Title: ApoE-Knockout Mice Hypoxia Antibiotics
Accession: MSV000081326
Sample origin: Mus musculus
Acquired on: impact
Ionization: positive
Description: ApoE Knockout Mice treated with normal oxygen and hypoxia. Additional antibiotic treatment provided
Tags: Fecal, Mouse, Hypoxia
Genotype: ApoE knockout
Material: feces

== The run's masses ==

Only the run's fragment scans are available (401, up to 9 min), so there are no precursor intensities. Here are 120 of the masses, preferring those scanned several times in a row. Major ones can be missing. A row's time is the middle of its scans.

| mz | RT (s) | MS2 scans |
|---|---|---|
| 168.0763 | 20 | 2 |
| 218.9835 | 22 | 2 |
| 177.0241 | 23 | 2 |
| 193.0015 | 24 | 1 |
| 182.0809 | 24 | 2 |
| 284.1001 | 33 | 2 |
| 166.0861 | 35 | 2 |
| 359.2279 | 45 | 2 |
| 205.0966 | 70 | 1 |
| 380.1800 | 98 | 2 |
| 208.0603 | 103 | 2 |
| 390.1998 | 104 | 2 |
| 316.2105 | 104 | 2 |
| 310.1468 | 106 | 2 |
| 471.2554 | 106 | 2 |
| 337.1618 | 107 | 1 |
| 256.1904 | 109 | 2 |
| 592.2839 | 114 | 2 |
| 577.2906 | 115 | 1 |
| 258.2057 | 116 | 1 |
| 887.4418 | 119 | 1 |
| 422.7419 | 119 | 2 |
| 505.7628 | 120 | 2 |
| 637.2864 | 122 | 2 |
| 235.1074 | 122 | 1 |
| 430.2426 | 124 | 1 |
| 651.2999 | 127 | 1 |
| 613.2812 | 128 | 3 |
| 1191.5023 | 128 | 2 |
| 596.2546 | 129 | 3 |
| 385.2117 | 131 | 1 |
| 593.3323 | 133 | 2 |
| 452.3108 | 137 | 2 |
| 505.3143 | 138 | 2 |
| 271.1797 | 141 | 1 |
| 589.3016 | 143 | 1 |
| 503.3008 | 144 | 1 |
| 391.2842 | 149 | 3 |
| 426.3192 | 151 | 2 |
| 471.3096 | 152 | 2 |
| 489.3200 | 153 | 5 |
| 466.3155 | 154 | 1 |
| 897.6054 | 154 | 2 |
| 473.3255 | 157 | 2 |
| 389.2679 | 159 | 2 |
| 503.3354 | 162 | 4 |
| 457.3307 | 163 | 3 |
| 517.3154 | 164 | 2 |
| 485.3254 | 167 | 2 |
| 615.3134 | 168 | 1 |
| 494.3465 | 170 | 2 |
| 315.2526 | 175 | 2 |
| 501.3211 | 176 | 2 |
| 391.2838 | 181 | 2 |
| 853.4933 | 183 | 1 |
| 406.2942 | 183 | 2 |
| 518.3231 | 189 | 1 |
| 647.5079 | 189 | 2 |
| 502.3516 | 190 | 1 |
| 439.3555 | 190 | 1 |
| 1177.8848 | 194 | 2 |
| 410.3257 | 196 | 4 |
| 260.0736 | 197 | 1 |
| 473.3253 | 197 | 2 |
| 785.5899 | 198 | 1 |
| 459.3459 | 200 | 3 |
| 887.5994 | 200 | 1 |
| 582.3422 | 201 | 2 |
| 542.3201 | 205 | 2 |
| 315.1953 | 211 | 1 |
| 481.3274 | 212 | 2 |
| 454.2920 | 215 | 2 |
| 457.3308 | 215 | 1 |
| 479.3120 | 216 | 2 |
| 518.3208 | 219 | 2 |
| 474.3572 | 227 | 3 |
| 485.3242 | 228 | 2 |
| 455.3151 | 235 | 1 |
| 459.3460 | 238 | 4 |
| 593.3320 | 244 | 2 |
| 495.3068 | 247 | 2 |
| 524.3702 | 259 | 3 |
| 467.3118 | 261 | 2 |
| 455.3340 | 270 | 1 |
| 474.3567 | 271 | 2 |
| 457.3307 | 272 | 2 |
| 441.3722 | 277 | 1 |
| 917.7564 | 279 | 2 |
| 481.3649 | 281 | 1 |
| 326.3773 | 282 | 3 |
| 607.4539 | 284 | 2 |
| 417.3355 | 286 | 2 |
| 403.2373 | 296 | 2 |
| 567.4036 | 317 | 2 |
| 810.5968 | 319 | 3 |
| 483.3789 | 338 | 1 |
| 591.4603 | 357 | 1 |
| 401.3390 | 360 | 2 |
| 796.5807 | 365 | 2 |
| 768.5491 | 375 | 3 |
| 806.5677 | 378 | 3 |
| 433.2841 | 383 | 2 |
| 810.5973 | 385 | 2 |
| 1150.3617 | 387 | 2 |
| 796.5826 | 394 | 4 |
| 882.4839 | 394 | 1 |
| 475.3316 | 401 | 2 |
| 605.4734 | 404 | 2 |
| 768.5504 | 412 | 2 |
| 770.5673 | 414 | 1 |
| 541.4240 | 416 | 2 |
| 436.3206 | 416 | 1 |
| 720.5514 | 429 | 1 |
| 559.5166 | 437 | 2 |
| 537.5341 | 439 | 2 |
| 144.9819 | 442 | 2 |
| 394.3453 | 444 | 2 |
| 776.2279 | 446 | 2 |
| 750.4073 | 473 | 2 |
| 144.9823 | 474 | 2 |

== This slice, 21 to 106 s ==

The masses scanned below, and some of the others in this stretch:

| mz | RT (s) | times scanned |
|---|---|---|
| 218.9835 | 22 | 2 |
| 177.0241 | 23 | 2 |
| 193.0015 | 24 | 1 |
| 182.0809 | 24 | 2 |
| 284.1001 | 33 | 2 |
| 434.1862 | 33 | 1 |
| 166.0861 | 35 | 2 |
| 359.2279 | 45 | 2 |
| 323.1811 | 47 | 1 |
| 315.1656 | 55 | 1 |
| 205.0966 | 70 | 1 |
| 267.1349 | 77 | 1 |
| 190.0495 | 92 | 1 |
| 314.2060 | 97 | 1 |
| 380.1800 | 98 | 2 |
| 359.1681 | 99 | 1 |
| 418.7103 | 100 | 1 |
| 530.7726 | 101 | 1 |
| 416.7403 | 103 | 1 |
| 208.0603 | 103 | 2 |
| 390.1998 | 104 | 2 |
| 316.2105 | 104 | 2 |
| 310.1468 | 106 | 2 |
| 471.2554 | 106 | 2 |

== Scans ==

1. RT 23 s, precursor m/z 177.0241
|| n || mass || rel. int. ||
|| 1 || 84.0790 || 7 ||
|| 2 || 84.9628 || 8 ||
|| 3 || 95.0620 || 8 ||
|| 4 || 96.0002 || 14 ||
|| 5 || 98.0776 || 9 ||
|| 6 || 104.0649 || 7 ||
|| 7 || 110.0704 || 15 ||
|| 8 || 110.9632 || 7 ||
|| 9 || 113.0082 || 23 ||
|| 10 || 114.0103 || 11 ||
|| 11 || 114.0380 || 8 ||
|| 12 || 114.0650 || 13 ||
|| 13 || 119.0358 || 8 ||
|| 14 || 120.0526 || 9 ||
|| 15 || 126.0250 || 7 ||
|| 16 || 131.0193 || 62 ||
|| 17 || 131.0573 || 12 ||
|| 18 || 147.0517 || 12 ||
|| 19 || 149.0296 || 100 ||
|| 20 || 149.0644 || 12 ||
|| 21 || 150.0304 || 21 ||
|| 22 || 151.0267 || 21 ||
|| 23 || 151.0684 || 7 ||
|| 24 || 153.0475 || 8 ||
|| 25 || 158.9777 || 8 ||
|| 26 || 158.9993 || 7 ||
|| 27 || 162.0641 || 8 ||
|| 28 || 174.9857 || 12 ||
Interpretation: Precursor loses CO to 149.0296, CH2O2 to 131.0193, CH2O2 + H2O to 113.0082.

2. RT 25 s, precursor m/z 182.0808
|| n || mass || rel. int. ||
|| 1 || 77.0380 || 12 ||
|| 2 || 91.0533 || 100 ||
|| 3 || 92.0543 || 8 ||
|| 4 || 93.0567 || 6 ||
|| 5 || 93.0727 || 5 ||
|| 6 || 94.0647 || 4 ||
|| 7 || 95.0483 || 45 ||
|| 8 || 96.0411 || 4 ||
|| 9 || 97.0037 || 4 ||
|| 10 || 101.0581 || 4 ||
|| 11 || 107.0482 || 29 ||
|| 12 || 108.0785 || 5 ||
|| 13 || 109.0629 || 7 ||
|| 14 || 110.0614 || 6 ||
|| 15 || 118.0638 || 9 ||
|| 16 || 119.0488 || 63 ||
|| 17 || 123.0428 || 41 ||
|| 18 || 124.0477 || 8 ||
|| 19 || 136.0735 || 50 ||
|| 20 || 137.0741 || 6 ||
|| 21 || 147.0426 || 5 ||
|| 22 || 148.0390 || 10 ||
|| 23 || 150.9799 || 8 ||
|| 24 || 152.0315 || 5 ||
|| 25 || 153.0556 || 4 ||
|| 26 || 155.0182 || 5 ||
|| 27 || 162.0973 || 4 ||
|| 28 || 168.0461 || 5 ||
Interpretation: [M+H]+ of C9H11NO3, probably Tyrosine, NC(Cc1ccc(O)cc1)C(=O)O. (p = 0.84). Likely class: Carboxylic acids and derivatives. This scan alone may not settle the call.
Possible structures for C9H11NO3 [M+H]+ (probability): Tyrosine, NC(Cc1ccc(O)cc1)C(=O)O 84%; none of these 16%
Annotated peaks: 77.0380 = C6H5+ phenyl; 91.0533 = C7H7+ benzyl/tropylium; 95.0483 = C6H7O+ from *c1ccc(O)cc1; 107.0482 = C7H7O+ hydroxybenzyl; 119.0488 = C8H7O+ (loss of CH5NO2); 148.0390 = C8H6NO2+

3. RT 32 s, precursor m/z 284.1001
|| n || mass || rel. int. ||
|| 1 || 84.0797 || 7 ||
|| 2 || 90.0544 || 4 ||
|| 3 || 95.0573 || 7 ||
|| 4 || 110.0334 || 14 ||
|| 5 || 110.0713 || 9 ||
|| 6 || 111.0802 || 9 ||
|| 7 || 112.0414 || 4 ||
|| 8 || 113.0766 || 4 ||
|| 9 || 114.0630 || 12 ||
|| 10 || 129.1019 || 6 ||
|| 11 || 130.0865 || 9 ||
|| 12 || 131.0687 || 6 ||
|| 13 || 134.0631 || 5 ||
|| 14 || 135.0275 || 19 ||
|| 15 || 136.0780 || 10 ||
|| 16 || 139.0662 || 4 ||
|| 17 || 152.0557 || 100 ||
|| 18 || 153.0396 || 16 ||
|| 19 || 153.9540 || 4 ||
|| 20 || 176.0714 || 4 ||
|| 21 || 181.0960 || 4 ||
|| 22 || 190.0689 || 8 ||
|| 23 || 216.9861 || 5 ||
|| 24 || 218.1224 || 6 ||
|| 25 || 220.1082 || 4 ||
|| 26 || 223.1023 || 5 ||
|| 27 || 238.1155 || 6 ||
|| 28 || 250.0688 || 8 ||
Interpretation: C10H14N5O5+; most likely C10H13N5O5 as [M+H]+. No structure assigned. (p = 0.71). Likely class: Purine nucleosides.
Possible structures for C10H13N5O5 [M+H]+ (probability): Guanosine, Nc1nc2c(ncn2C2OC(CO)C(O)C2O)c(=O)[nH]1 26%; none of these 74%
Annotated peaks: 84.0797 = C5H10N+; 90.0544 = C3H8NO2+; 110.0713 = C5H8N3+; 111.0802 = C7H11O+; 130.0865 = C6H12NO2+

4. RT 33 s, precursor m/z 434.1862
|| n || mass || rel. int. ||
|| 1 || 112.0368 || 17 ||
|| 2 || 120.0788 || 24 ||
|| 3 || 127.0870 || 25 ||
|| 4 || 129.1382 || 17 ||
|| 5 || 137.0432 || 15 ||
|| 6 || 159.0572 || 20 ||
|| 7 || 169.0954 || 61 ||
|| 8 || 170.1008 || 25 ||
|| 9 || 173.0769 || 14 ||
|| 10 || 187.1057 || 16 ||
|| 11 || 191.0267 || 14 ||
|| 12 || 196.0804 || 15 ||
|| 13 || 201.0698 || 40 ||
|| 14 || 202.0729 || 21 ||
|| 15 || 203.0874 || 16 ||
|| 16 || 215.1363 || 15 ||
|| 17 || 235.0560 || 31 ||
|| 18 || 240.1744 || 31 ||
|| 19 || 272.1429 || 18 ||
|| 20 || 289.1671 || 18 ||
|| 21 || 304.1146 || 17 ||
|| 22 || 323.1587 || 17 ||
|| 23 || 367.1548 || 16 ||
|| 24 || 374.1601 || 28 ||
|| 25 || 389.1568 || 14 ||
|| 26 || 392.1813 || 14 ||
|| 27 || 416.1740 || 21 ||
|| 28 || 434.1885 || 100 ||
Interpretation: Small ions: 129.1382 C7H17N2+, 127.0870 C6H11N2O+.

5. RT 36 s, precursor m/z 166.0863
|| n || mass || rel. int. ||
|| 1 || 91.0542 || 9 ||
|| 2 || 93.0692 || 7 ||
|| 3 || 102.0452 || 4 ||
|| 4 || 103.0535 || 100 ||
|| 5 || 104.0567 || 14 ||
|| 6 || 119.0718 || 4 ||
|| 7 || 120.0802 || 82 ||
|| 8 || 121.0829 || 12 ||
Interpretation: Tentatively Phenylalanine, NC(Cc1ccccc1)C(=O)O (C9H11NO2, [M+H]+). (p = 0.67).
Possible structures for C9H11NO2 [M+H]+ (probability): Phenylalanine, NC(Cc1ccccc1)C(=O)O 67%; none of these 33%
Annotated peaks: 91.0542 = C7H7+ (loss of C2H5NO2); 93.0692 = C7H9+ (loss of C2H3NO2); 103.0535 = C8H7+ (loss of CH5NO2); 120.0802 = C8H10N+ (loss of CH2O2)

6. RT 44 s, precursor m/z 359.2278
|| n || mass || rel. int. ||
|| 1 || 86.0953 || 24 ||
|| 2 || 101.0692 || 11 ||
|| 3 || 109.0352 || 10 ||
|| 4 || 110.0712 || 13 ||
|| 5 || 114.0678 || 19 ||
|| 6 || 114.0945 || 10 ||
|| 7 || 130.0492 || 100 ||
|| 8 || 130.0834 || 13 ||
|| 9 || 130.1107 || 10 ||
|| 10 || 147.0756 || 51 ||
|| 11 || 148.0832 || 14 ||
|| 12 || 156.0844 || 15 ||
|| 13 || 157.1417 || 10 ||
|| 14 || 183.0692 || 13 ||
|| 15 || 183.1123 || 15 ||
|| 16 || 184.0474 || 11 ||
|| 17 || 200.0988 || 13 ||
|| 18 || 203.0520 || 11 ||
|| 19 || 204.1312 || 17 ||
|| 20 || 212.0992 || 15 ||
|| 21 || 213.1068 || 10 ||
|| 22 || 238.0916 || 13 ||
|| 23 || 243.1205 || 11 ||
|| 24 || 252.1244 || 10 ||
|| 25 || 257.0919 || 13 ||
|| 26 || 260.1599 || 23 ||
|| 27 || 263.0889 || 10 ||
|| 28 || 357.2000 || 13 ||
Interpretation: Best ion formula, uncertain: C16H31N4O5+. (p = 0.53).
Possible structures for C16H30N4O5 [M+H]+ (probability): Val-Ile-Gln, CCC(C)C(NC(=O)C(N)C(C)C)C(=O)NC(CCC(N)=O)C(=O)O 14%; Val-Leu-Gln, CC(C)CC(NC(=O)C(N)C(C)C)C(=O)NC(CCC(N)=O)C(=O)O 6%; Ile-Val-Gln, CCC(C)C(N)C(=O)NC(C(=O)NC(CCC(N)=O)C(=O)O)C(C)C 3%; Leu-Val-Gln, CC(C)CC(N)C(=O)NC(C(=O)NC(CCC(N)=O)C(=O)O)C(C)C 3%; none of these 74%
Annotated peaks: 110.0712 = C5H8N3+; 130.0492 = C5H8NO3+; 147.0756 = C5H11N2O3+; 183.1123 = C9H15N2O2+; 184.0474 = C7H8N2O4+•; 243.1205 = C10H17N3O4+•; 252.1244 = C13H18NO4+; 260.1599 = C11H22N3O4+ (loss of C5H9NO)

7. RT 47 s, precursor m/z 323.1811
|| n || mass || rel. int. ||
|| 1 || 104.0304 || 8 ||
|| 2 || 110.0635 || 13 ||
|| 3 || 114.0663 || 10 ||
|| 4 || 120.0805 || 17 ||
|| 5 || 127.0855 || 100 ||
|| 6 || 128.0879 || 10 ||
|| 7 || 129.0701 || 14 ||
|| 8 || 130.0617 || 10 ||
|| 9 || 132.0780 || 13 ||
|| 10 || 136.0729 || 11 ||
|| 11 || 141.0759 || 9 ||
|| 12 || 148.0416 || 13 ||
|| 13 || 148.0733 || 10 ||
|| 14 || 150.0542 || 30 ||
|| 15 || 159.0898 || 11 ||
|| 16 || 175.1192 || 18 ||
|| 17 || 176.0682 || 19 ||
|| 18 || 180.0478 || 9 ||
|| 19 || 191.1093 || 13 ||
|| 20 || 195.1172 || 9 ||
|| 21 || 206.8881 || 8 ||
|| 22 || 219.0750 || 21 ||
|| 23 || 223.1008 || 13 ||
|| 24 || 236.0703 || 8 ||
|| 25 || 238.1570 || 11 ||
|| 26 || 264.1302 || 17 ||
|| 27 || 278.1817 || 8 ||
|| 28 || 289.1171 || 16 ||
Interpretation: Small ions: 129.0701 C10H9+, 120.0805 C8H10N+. Possible markers: 120.0805 (phenylalanine immonium).

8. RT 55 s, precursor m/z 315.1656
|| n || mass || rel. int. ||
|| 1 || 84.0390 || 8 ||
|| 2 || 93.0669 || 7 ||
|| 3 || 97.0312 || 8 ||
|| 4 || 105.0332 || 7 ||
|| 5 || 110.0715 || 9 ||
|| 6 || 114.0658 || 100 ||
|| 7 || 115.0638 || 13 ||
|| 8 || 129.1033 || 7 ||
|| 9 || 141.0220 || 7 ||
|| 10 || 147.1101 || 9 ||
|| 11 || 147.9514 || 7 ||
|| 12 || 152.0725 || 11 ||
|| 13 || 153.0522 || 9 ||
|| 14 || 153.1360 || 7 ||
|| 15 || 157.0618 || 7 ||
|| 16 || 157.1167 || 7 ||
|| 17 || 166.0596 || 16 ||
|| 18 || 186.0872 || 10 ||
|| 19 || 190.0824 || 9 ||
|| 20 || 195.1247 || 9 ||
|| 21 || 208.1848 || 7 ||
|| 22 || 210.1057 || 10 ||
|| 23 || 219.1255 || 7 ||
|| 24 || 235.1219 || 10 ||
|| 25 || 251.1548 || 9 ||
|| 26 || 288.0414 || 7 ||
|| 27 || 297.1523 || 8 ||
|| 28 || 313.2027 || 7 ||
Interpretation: Small ions: 114.0658 C4H8N3O+. Candidate ion formulas, none certain: C13H23N4O5+ 0.08.

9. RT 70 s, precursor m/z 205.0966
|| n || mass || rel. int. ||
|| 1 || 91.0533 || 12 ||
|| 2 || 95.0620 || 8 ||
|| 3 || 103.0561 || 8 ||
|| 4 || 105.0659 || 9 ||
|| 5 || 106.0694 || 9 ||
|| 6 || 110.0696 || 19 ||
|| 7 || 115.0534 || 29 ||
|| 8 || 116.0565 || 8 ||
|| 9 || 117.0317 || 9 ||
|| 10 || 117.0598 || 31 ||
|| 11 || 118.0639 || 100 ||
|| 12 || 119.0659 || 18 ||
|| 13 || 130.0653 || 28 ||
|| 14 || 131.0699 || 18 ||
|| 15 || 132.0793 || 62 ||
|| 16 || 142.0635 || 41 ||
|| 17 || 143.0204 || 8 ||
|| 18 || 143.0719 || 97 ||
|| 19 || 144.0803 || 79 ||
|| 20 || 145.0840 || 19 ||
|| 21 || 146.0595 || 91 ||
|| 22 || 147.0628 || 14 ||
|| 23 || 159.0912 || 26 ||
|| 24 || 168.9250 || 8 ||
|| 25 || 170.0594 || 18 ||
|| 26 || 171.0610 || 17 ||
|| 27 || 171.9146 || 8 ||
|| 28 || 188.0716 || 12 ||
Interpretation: C11H13N2O2+; most likely C11H12N2O2 as [M+H]+. No structure assigned. This scan alone may not settle the call. (p = 0.92).
Annotated peaks: 91.0533 = C7H7+; 105.0659 = C3H9N2O2+; 115.0534 = C9H7+ (loss of C2H6N2O2); 130.0653 = C9H8N+ (loss of C2H5NO2); 143.0719 = C10H9N+•; 144.0803 = C10H10N+ (loss of CH3NO2); 146.0595 = C9H8NO+ (loss of C2H5NO); 159.0912 = C10H11N2+ (loss of CH2O2); 170.0594 = C11H8NO+ (loss of H2O + NH3); 188.0716 = C11H10NO2+ (loss of NH3)

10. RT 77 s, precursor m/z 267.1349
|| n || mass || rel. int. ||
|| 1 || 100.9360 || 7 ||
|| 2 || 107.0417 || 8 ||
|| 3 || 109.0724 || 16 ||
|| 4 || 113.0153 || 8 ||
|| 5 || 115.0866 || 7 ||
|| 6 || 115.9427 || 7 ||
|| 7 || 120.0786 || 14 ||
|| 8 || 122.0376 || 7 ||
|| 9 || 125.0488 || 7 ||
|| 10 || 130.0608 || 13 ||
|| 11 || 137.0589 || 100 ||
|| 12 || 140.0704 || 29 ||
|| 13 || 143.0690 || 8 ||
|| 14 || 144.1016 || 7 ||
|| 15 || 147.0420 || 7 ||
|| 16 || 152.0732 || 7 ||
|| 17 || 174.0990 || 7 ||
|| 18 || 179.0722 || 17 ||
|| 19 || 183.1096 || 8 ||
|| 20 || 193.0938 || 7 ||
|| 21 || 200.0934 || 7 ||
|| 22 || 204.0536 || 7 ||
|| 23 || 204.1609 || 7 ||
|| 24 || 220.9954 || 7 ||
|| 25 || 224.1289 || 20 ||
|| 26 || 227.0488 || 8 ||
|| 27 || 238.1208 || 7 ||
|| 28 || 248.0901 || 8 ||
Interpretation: Precursor loses HNCO to 224.1289. Small ions: 115.0866 C5H11N2O+.

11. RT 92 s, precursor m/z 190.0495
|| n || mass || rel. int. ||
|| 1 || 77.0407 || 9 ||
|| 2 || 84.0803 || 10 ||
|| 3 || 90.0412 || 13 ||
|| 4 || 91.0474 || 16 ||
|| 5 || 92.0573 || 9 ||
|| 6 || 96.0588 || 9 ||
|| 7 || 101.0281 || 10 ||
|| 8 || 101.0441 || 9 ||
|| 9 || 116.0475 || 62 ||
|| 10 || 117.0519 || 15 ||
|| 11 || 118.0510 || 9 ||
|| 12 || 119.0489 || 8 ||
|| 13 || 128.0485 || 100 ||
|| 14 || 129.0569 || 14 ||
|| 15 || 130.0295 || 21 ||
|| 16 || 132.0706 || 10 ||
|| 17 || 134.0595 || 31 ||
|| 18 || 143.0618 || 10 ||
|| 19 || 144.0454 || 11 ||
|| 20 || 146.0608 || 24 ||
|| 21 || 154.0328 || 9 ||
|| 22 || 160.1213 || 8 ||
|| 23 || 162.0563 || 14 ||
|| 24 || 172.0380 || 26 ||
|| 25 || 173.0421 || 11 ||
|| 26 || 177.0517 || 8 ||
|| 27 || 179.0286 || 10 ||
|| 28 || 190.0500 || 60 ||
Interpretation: C10H8NO3+; most likely C10H7NO3 as [M+H]+. No structure assigned. (p = 0.77).
Possible structures for C10H7NO3 [M+H]+ (probability): O=C(O)c1c[nH]c(=O)c2ccccc12 14%; 4-oxo-1H-quinoline-3-carboxylic acid, O=C(O)c1cnc2ccccc2c1O 6%; none of these 80%
Annotated peaks: 119.0489 = C8H7O+ (loss of C2HNO2); 128.0485 = C9H6N+ (loss of CH2O3); 129.0569 = C9H7N+•; 134.0595 = C8H8NO+ (loss of C2O2); 146.0608 = C9H8NO+ (loss of CO2); 190.0500 = C10H8NO3+ precursor

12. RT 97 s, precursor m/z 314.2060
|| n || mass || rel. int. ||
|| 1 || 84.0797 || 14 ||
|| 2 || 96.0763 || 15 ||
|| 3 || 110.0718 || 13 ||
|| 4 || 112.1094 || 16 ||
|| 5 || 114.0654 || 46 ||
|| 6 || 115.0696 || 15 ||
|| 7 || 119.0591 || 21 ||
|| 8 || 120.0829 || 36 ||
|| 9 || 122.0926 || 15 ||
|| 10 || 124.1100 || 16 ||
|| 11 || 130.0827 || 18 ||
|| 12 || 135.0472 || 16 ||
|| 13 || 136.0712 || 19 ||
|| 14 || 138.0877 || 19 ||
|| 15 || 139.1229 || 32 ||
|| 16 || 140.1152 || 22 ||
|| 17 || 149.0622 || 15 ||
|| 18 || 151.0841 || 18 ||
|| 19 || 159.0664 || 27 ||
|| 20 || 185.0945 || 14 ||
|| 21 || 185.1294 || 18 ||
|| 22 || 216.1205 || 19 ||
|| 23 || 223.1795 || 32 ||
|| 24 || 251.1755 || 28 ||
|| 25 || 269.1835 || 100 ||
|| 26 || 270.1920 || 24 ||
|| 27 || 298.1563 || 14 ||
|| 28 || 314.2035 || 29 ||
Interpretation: Best ion formula, uncertain: C15H28N3O4+. This spectrum alone may not be enough to confirm it.

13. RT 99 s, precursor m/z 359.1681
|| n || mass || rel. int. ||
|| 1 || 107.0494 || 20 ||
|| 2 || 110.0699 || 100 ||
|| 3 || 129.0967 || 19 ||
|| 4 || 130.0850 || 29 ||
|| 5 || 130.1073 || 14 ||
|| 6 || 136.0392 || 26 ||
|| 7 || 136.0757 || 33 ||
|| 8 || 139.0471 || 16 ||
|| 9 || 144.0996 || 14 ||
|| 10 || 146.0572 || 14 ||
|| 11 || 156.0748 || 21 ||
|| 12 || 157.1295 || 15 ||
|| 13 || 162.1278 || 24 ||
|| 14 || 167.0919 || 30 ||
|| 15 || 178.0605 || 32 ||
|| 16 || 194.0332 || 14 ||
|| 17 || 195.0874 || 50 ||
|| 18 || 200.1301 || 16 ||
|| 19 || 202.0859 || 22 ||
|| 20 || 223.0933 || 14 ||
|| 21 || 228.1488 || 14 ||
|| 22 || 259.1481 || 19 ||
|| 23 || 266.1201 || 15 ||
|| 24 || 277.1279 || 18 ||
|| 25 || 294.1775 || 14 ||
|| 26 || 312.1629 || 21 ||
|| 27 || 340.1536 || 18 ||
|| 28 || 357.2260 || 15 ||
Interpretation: Small ions: 162.1278 C11H16N+, 107.0494 C7H7O+.

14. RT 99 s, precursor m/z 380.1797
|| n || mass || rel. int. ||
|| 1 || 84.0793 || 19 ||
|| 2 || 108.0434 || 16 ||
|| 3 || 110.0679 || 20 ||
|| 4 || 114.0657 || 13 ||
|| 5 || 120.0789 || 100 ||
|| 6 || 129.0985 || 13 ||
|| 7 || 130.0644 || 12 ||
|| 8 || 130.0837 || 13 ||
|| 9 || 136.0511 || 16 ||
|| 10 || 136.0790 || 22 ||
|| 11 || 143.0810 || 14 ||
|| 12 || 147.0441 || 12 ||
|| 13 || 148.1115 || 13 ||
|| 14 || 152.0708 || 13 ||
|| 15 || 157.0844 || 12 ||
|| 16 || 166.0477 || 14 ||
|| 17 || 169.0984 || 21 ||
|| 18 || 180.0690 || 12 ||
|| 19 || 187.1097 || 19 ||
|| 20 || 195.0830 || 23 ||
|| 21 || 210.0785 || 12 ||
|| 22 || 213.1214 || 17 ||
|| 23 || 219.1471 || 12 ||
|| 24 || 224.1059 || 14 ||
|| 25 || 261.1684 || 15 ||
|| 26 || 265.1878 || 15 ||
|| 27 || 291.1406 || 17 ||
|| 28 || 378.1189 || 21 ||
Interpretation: Small ions: 152.0708 C8H10NO2+, 148.1115 C10H14N+, 143.0810 C6H11N2O2+, 130.0644 C9H8N+, 114.0657 C4H8N3O+.

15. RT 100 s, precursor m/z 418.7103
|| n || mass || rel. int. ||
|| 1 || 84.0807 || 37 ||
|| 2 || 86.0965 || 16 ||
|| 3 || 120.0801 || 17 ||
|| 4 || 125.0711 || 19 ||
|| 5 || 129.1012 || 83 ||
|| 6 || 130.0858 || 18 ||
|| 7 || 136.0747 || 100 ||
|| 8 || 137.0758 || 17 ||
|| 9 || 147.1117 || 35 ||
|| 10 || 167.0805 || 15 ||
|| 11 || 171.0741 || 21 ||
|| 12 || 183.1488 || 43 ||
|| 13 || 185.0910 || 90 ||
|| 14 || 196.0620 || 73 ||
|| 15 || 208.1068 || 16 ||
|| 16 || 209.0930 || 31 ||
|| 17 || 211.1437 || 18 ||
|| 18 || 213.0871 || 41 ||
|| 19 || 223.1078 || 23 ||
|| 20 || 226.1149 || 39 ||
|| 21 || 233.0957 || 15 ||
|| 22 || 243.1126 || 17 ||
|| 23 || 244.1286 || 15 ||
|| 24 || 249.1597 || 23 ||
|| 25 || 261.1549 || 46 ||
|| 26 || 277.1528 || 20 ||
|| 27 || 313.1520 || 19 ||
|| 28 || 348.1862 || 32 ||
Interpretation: Small ions: 147.1117 C6H15N2O2+, 120.0801 C8H10N+, 86.0965 C5H12N+, 84.0807 C5H10N+. Possible markers: 120.0801 (phenylalanine immonium), 86.0965 (leucine or isoleucine immonium), 84.0807 (lysine or pipecolate immonium).

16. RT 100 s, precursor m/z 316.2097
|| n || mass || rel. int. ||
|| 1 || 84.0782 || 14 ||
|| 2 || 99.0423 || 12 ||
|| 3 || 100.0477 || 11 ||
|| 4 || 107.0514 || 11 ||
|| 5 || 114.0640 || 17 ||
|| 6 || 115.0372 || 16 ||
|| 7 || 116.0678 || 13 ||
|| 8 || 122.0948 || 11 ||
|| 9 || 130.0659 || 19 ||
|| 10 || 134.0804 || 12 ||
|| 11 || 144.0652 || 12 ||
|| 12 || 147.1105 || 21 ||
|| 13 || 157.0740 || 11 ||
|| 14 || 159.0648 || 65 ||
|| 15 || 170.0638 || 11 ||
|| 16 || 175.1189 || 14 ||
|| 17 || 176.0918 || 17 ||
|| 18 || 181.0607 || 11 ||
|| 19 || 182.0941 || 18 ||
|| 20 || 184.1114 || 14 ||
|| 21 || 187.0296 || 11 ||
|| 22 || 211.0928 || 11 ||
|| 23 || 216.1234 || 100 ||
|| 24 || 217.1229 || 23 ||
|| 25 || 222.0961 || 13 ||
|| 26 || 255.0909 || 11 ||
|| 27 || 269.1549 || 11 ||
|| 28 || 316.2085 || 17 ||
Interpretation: Composition C16H30NO5+; not identified further. This scan alone may not settle the call. (p = 0.91).
Possible structures (probability): COC(=O)CCC(=O)OCCN1C(C)(C)CC(O)CC1(C)C as [M+H]+ 12%; C=C(CC(=O)OC)OOCCN1C(C)(C)CC(O)CC1(C)C as [M+H]+ 4%; Artemether, COC1OC2OC3(C)CCC4C(C)CCC(C1C)C24OO3 as [M+NH4]+ 3%; none of these 81%
Annotated peaks: 130.0659 = C9H8N+; 134.0804 = C5H12NO3+; 144.0652 = C6H10NO3+; 159.0648 = C7H11O4+; 176.0918 = C7H14NO4+; 182.0941 = C10H14O3+•; 184.1114 = C13H14N+; 216.1234 = C10H18NO4+; 217.1229 = C14H17O2+; 316.2085 = C16H30NO5+ precursor

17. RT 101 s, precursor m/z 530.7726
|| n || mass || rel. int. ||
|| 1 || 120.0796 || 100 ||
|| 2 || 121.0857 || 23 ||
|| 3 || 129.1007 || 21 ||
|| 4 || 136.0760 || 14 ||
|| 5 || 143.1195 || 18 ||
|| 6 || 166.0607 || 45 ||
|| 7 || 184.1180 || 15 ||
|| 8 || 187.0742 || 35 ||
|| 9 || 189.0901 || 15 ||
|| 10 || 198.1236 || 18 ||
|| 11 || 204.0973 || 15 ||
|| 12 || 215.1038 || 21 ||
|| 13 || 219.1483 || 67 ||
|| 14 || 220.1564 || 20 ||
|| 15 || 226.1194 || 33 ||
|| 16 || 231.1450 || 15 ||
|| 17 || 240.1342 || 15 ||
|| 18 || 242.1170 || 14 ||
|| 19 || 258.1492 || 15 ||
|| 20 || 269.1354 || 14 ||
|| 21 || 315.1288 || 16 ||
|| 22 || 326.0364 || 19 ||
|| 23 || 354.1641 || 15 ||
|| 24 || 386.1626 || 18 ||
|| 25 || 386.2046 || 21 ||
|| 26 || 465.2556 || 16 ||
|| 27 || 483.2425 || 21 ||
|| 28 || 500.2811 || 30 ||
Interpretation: Small ions: 136.0760 C8H10NO+.

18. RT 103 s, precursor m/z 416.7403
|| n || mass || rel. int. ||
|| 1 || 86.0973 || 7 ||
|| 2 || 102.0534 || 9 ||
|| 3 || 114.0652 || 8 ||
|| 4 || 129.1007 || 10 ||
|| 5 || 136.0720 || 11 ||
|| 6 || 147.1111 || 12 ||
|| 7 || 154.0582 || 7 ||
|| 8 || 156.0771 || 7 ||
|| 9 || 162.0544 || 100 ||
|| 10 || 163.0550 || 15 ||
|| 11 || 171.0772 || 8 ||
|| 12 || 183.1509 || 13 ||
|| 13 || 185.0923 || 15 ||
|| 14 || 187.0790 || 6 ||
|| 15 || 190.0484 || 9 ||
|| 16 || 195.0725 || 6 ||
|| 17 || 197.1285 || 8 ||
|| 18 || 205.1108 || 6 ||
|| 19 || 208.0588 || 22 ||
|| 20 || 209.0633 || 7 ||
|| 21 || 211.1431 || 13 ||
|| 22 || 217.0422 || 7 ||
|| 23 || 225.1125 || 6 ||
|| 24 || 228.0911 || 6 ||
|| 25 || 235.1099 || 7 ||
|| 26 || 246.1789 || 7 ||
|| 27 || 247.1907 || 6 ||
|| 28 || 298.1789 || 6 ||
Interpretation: Small ions: 114.0652 C4H8N3O+, 86.0973 C5H12N+.

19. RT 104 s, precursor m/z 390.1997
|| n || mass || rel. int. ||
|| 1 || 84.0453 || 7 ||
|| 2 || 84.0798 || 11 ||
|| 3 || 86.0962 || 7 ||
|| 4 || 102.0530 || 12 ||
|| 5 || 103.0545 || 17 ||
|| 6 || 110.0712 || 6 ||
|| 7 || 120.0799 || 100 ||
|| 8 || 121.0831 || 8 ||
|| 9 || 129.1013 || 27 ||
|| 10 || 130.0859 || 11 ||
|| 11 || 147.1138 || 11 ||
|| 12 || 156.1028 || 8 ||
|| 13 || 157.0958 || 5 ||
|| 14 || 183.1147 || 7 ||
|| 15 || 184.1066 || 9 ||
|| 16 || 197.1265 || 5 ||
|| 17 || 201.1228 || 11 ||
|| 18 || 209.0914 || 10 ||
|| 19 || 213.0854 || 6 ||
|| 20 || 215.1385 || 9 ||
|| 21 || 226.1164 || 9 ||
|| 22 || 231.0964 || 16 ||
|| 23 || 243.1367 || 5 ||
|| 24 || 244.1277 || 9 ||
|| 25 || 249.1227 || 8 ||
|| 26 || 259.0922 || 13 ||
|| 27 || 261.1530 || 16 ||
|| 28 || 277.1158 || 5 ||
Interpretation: Small ions: 156.1028 C8H14NO2+, 120.0799 C8H10N+, 103.0545 C8H7+, 86.0962 C5H12N+, 84.0798 C5H10N+, 84.0453 C4H6NO+. Possible markers: 120.0799 (phenylalanine immonium).

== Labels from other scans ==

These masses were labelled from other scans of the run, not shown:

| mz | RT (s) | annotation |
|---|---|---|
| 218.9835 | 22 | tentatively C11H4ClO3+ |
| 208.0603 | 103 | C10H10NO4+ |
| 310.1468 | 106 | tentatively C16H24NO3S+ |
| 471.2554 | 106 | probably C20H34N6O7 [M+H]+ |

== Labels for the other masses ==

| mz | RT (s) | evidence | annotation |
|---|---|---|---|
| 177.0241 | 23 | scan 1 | not assigned |
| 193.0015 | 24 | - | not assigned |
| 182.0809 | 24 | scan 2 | likely Tyrosine, C9H11NO3 [M+H]+ |
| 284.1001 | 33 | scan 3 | probably C10H13N5O5 [M+H]+ |
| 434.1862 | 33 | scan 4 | not assigned |
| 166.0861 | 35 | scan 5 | tentatively Phenylalanine, C9H11NO2 [M+H]+ |
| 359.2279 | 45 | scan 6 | tentatively C16H31N4O5+ |
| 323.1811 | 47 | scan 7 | not assigned |
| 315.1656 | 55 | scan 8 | not assigned |
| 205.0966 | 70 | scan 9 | probably C11H12N2O2 [M+H]+ |
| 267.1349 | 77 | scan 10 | not assigned |
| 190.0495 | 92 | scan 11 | probably C10H7NO3 [M+H]+ |
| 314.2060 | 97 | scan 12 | tentatively C15H28N3O4+ |
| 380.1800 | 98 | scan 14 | not assigned |
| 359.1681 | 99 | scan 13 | not assigned |
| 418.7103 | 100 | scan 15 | not assigned |
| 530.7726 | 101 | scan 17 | not assigned |
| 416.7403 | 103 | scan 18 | not assigned |
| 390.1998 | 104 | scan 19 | not assigned |
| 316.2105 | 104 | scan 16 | probably C16H30NO5+ |